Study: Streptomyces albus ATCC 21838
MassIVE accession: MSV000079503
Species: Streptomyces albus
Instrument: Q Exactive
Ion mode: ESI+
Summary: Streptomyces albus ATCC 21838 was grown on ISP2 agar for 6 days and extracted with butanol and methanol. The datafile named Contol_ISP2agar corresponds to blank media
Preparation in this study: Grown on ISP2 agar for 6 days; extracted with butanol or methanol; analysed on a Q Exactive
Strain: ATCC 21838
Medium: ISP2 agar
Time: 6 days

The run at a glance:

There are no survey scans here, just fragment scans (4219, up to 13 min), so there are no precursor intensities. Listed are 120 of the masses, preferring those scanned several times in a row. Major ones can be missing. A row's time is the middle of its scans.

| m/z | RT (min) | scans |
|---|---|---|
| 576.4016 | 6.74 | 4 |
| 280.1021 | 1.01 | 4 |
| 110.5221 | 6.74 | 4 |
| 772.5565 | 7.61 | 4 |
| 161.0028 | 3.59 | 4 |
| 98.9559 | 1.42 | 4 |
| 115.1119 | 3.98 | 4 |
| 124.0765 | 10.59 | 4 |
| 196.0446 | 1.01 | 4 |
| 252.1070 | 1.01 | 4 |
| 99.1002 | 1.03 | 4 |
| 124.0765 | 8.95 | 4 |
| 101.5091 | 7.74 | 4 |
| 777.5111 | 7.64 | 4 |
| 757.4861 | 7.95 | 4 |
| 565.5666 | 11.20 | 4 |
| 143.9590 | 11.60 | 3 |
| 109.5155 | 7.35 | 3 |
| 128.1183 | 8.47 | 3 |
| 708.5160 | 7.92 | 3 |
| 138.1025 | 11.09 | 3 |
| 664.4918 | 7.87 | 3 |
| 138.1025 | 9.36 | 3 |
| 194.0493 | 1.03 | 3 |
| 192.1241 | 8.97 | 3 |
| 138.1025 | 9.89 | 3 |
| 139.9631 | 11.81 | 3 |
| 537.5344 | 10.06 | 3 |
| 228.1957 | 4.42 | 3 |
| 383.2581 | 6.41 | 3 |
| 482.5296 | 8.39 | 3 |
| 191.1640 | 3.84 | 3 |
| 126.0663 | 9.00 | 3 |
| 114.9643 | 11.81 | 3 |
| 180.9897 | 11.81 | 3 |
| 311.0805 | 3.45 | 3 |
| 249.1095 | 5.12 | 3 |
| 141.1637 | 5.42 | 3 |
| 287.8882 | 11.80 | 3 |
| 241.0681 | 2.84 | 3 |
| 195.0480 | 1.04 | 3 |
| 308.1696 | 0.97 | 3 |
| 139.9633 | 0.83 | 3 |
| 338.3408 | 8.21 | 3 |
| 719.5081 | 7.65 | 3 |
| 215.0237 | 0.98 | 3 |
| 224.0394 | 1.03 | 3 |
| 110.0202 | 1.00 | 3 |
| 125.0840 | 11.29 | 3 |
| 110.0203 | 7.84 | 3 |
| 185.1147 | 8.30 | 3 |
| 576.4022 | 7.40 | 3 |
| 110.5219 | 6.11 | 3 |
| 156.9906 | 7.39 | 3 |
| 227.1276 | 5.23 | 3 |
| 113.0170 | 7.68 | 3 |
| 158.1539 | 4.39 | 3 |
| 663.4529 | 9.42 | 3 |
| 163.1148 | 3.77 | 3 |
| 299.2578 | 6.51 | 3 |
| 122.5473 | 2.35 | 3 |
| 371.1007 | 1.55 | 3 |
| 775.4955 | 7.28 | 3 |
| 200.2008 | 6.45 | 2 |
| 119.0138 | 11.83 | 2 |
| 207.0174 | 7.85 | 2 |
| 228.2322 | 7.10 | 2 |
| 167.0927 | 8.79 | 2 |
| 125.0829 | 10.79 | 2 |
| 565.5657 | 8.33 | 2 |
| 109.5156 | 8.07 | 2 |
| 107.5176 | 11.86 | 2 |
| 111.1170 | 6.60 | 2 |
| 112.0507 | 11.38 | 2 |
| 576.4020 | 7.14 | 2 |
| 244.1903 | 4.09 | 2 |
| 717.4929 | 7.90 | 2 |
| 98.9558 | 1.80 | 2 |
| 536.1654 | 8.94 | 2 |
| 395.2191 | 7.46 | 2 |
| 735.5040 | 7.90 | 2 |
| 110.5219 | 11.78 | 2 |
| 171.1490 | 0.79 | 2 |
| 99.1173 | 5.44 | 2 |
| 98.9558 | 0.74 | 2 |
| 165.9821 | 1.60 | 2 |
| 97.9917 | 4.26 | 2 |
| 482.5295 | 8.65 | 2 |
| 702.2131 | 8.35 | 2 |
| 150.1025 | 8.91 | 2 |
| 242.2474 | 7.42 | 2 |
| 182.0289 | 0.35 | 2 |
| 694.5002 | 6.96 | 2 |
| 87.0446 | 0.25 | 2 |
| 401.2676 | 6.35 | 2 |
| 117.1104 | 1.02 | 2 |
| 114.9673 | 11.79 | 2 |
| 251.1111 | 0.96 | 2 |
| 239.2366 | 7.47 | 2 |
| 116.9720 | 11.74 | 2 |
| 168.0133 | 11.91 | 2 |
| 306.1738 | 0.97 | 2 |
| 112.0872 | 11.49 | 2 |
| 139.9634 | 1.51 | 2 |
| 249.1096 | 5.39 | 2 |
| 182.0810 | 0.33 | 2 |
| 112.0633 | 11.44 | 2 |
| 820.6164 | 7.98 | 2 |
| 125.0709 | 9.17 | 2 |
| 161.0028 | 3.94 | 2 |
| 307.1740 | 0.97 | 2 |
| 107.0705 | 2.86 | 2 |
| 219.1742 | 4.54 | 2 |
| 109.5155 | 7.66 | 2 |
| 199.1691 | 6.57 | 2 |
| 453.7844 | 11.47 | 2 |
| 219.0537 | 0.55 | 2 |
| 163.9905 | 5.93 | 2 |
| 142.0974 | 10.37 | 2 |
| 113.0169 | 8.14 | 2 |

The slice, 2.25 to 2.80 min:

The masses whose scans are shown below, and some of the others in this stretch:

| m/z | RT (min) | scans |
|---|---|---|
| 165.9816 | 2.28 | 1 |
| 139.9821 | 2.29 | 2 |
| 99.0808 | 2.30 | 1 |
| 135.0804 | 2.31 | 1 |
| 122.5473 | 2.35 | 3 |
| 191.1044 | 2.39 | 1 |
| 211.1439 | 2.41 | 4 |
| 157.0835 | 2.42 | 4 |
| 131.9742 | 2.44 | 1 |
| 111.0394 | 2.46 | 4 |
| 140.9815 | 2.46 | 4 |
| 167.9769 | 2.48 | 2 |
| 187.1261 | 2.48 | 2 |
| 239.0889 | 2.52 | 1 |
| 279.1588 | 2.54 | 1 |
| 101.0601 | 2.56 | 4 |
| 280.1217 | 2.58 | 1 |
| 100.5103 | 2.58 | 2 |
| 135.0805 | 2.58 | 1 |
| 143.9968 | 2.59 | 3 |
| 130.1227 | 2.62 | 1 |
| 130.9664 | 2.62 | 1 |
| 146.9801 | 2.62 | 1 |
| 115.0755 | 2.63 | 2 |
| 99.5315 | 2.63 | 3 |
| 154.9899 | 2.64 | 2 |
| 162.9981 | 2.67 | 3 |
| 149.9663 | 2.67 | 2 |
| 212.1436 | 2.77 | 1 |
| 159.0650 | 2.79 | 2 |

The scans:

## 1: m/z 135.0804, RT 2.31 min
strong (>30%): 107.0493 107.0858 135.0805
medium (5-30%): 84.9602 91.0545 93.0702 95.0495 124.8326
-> The ion is C9H11O+. Confidence 1.00. Class: Phenol ethers.
Peak formulas, by exact mass: 135.0805 C9H11O+ precursor; 107.0858 C8H11+ loss of CO; 107.0493 C7H7O+ loss of C2H4; 95.0495 C6H7O+ loss of C3H4; 93.0702 C7H9+ loss of C2H2O; 91.0545 C7H7+ loss of C2H4O

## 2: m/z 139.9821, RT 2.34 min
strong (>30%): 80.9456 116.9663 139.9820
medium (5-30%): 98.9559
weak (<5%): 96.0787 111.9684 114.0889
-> Reads as inorganic or metal-containing ion. Confidence 0.80.

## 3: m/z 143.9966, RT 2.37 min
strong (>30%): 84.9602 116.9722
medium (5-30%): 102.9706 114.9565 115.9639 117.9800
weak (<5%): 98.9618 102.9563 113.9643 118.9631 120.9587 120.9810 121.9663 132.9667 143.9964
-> Reads as inorganic or metal-containing ion. Confidence 0.80.

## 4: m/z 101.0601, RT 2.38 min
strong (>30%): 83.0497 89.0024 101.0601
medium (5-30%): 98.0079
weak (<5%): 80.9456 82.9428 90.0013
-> Ion C5H9O2+, likely [M+H]+ of C5H8O2; structure open. Confidence 0.87.
Possible structures for C5H8O2 [M+H]+ (probability): 14% Glutaraldehyde, O=CCCCC=O; 3% 3,3-Dimethylacrylic acid, CC(C)=CC(=O)O; 83% not listed
Peak formulas, by exact mass: 101.0601 C5H9O2+ precursor; 83.0497 C5H7O+ loss of H2O

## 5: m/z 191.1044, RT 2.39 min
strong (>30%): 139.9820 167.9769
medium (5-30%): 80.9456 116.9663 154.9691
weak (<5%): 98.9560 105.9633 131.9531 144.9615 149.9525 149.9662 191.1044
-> Reads as inorganic or metal-containing ion. Confidence 0.80.

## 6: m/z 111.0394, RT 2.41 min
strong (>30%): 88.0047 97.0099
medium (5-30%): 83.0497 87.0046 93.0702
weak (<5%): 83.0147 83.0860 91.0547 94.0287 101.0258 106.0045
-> No formula scored well. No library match.

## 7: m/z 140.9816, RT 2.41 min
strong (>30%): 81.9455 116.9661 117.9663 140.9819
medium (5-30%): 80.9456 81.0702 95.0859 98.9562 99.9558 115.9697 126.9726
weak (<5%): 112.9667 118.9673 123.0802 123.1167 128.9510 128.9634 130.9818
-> Reads as inorganic or metal-containing ion. Confidence 0.80.

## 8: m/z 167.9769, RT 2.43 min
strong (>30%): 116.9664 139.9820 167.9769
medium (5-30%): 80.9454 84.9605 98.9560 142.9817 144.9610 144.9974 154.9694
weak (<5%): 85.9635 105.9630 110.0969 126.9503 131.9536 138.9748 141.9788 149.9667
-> Reads as inorganic or metal-containing ion. Confidence 0.80.

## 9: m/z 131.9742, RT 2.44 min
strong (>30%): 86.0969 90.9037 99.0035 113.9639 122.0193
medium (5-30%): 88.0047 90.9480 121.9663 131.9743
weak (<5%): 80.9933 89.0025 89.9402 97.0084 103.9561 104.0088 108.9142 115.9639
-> Reads as inorganic or metal-containing ion. Confidence 0.80.

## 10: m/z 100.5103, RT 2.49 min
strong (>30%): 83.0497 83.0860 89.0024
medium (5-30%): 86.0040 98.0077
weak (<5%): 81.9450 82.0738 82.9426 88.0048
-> No formula scored well. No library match.

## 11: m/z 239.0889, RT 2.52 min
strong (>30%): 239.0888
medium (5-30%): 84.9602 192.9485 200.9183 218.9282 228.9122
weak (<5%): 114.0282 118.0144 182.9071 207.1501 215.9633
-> Reads as inorganic or metal-containing ion. Confidence 0.80.

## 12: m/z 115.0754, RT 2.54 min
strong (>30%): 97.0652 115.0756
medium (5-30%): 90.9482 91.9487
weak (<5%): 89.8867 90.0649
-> Ion C6H11O2+, likely [M+H]+ of C6H10O2; structure open. Confidence 0.95.
Possible structures for C6H10O2 [M+H]+ (probability): 13% 2-Hexenoic acid, CCCC=CC(=O)O; 7% Hexane-2,5-dione, CC(=O)CCC(C)=O; 4% 4-Methyl-2-pentenoic acid, CC(C)C=CC(=O)O; 4% 5-Hexanolide, CC1CCCC(=O)O1; 3% Cyclopentanecarboxylic acid, O=C(O)C1CCCC1; 69% not listed
Peak formulas, by exact mass: 115.0756 C6H11O2+ precursor; 97.0652 C6H9O+ loss of H2O

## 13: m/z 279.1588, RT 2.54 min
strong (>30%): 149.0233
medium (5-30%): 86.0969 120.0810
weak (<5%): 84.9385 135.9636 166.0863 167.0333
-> Small ions: 120.0810 C8H10N+, 86.0969 C5H12N+. No formula scored well. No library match.

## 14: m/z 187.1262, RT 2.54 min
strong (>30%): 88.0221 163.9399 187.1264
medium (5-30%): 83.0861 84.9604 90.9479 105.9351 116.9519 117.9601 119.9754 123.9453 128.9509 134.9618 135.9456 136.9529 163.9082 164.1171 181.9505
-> Best ion formula, uncertain: C9H19N2S+. This scan alone may not settle the call.

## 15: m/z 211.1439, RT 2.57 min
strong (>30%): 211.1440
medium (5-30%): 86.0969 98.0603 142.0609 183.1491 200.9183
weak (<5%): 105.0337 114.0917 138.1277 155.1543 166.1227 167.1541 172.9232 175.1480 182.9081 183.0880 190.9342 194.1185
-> Ion C11H19N2O2+, likely [M+H]+ of C11H18N2O2; structure open. Confidence 0.97. Class: Carboxylic acids and derivatives.
Possible structures for C11H18N2O2 [M+H]+ (probability): 19% Cyclo(proline-leucine), CC(C)CC1NC(=O)C2CCCN2C1=O; 4% CCCCC1NC(=O)C2CCCN2C1=O; 77% not listed
Peak formulas, by exact mass: 211.1440 C11H19N2O2+ precursor; 183.1491 C10H19N2O+ loss of CO; 155.1543 C9H19N2+ loss of C2O2; 138.1277 C9H16N+ loss of C2H3NO2; 114.0917 C6H12NO+ loss of C5H7NO; 98.0603 C5H8NO+; 86.0969 C5H12N+

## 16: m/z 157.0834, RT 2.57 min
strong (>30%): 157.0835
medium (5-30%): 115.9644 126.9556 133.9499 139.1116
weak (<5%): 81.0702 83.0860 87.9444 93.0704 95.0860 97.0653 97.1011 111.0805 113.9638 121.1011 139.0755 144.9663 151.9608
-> No formula scored well. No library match.

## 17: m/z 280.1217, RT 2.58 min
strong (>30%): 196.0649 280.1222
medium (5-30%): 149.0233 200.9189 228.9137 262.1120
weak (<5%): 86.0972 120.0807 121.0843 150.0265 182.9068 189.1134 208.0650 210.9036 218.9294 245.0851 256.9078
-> Best ion formula, uncertain: C12H18N5OS+. This scan alone may not settle the call. Confidence 0.72.
Possible structures for C12H17N5OS [M+H]+ (probability): 12% CSc1nc(NCC=C(C)CO)c2c(ncn2C)n1; 4% CSc1nc(NCC=C(C)CO)c2ncn(C)c2n1 (in silico); 3% CSc1nc(N(C)CC=C(C)CO)c2[nH]cnc2n1 (in silico); 81% not listed
Peak formulas, by exact mass: 280.1222 C12H18N5OS+ precursor; 262.1120 C12H16N5S+ loss of H2O; 245.0851 C12H13N4S+ loss of H2O + NH3; 196.0649 C7H10N5S+ loss of C5H8O

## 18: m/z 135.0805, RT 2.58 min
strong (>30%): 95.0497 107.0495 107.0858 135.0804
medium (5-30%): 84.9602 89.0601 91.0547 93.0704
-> The ion is C9H11O+. Confidence 1.00. Class: Phenol ethers.
Peak formulas, by exact mass: 135.0804 C9H11O+ precursor; 107.0858 C8H11+ loss of CO; 107.0495 C7H7O+ loss of C2H4; 95.0497 C6H7O+ loss of C3H4; 93.0704 C7H9+ loss of C2H2O; 91.0547 C7H7+ loss of C2H4O

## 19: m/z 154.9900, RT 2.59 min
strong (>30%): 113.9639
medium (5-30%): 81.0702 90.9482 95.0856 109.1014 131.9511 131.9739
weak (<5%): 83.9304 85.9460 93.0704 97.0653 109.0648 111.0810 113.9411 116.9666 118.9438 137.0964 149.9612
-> Likely iron adduct ion: FeC4H7N2O+. Confidence 0.92.

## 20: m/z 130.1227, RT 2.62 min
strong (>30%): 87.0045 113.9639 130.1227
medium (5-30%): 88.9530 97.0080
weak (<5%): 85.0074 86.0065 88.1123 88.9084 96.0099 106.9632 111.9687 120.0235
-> Best ion formula, uncertain: C7H16NO+. This scan alone may not settle the call. Much of the strong signal is not assigned to this ion.

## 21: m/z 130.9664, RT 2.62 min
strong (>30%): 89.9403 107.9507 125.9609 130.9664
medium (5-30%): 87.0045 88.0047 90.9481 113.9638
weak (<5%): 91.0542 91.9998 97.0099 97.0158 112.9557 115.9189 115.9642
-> Reads as inorganic or metal-containing ion. Confidence 0.80.

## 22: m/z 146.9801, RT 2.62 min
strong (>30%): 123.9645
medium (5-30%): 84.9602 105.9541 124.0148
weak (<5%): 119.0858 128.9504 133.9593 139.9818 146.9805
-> Reads as inorganic or metal-containing ion. Confidence 0.80.

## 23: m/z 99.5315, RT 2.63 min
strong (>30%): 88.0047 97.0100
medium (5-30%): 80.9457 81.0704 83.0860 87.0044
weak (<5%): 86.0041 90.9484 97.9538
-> No formula scored well. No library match.

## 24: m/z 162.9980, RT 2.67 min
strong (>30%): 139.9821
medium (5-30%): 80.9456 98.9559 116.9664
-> Reads as inorganic or metal-containing ion. Confidence 0.80.

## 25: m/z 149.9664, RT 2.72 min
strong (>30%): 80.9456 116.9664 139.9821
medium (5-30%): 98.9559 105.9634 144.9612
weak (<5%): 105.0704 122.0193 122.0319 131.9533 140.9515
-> Reads as inorganic or metal-containing ion. Confidence 0.80.

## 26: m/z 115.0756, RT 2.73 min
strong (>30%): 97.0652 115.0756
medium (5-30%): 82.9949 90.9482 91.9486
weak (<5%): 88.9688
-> Ion C6H11O2+, likely [M+H]+ of C6H10O2; structure open. Confidence 0.95.
Possible structures for C6H10O2 [M+H]+ (probability): 13% 2-Hexenoic acid, CCCC=CC(=O)O; 7% Hexane-2,5-dione, CC(=O)CCC(C)=O; 4% 4-Methyl-2-pentenoic acid, CC(C)C=CC(=O)O; 4% 5-Hexanolide, CC1CCCC(=O)O1; 3% Cyclopentanecarboxylic acid, O=C(O)C1CCCC1; 69% not listed
Peak formulas, by exact mass: 115.0756 C6H11O2+ precursor; 97.0652 C6H9O+ loss of H2O

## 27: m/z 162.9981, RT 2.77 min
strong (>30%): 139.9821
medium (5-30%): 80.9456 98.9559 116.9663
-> Reads as inorganic or metal-containing ion. Confidence 0.80.

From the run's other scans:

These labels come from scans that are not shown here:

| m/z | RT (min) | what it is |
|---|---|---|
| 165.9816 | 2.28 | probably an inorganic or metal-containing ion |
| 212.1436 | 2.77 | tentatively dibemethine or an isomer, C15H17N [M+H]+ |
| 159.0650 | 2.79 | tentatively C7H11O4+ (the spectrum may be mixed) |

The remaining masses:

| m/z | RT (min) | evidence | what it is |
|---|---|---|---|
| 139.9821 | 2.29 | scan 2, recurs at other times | probably an inorganic or metal-containing ion (perhaps background, or a peak's tail) |
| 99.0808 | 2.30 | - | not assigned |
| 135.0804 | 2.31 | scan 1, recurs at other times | C9H11O+ (perhaps background, or a peak's tail) |
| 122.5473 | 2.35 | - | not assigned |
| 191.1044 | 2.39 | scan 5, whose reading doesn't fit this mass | not assigned |
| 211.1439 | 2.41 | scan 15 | probably C11H18N2O2 [M+H]+ |
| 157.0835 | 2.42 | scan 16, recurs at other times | not assigned (perhaps background, or a peak's tail) |
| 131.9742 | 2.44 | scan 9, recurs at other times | probably an inorganic or metal-containing ion (perhaps background, or a peak's tail) |
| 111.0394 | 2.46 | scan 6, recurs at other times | not assigned (perhaps background, or a peak's tail) |
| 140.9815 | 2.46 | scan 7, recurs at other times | probably an inorganic or metal-containing ion (perhaps background, or a peak's tail) |
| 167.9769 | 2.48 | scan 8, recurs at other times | probably an inorganic or metal-containing ion (perhaps background, or a peak's tail) |
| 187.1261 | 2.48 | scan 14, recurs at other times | tentatively C9H19N2S+ (perhaps background, or a peak's tail) |
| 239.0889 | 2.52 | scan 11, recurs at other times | probably an inorganic or metal-containing ion (perhaps background, or a peak's tail) |
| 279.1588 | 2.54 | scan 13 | not assigned |
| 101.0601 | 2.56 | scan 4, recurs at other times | probably C5H8O2 [M+H]+ (perhaps background, or a peak's tail) |
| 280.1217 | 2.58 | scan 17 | tentatively C12H18N5OS+ |
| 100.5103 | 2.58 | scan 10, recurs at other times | not assigned (perhaps background, or a peak's tail) |
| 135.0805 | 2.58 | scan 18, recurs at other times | C9H11O+ (perhaps background, or a peak's tail) |
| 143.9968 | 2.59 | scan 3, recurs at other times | probably an inorganic or metal-containing ion (perhaps background, or a peak's tail) |
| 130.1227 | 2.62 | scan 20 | tentatively C7H16NO+ (the spectrum may be mixed) |
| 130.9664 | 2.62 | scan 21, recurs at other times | probably an inorganic or metal-containing ion (perhaps background, or a peak's tail) |
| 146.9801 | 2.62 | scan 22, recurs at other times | probably an inorganic or metal-containing ion (perhaps background, or a peak's tail) |
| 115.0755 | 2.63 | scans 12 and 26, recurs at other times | probably C6H10O2 [M+H]+ (perhaps background, or a peak's tail) |
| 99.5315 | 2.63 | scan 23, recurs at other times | not assigned (perhaps background, or a peak's tail) |
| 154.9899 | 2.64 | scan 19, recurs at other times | probably an iron adduct ion (perhaps background, or a peak's tail) |
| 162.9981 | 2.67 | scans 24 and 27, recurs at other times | probably an inorganic or metal-containing ion (perhaps background, or a peak's tail) |
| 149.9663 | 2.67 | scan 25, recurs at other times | probably an inorganic or metal-containing ion (perhaps background, or a peak's tail) |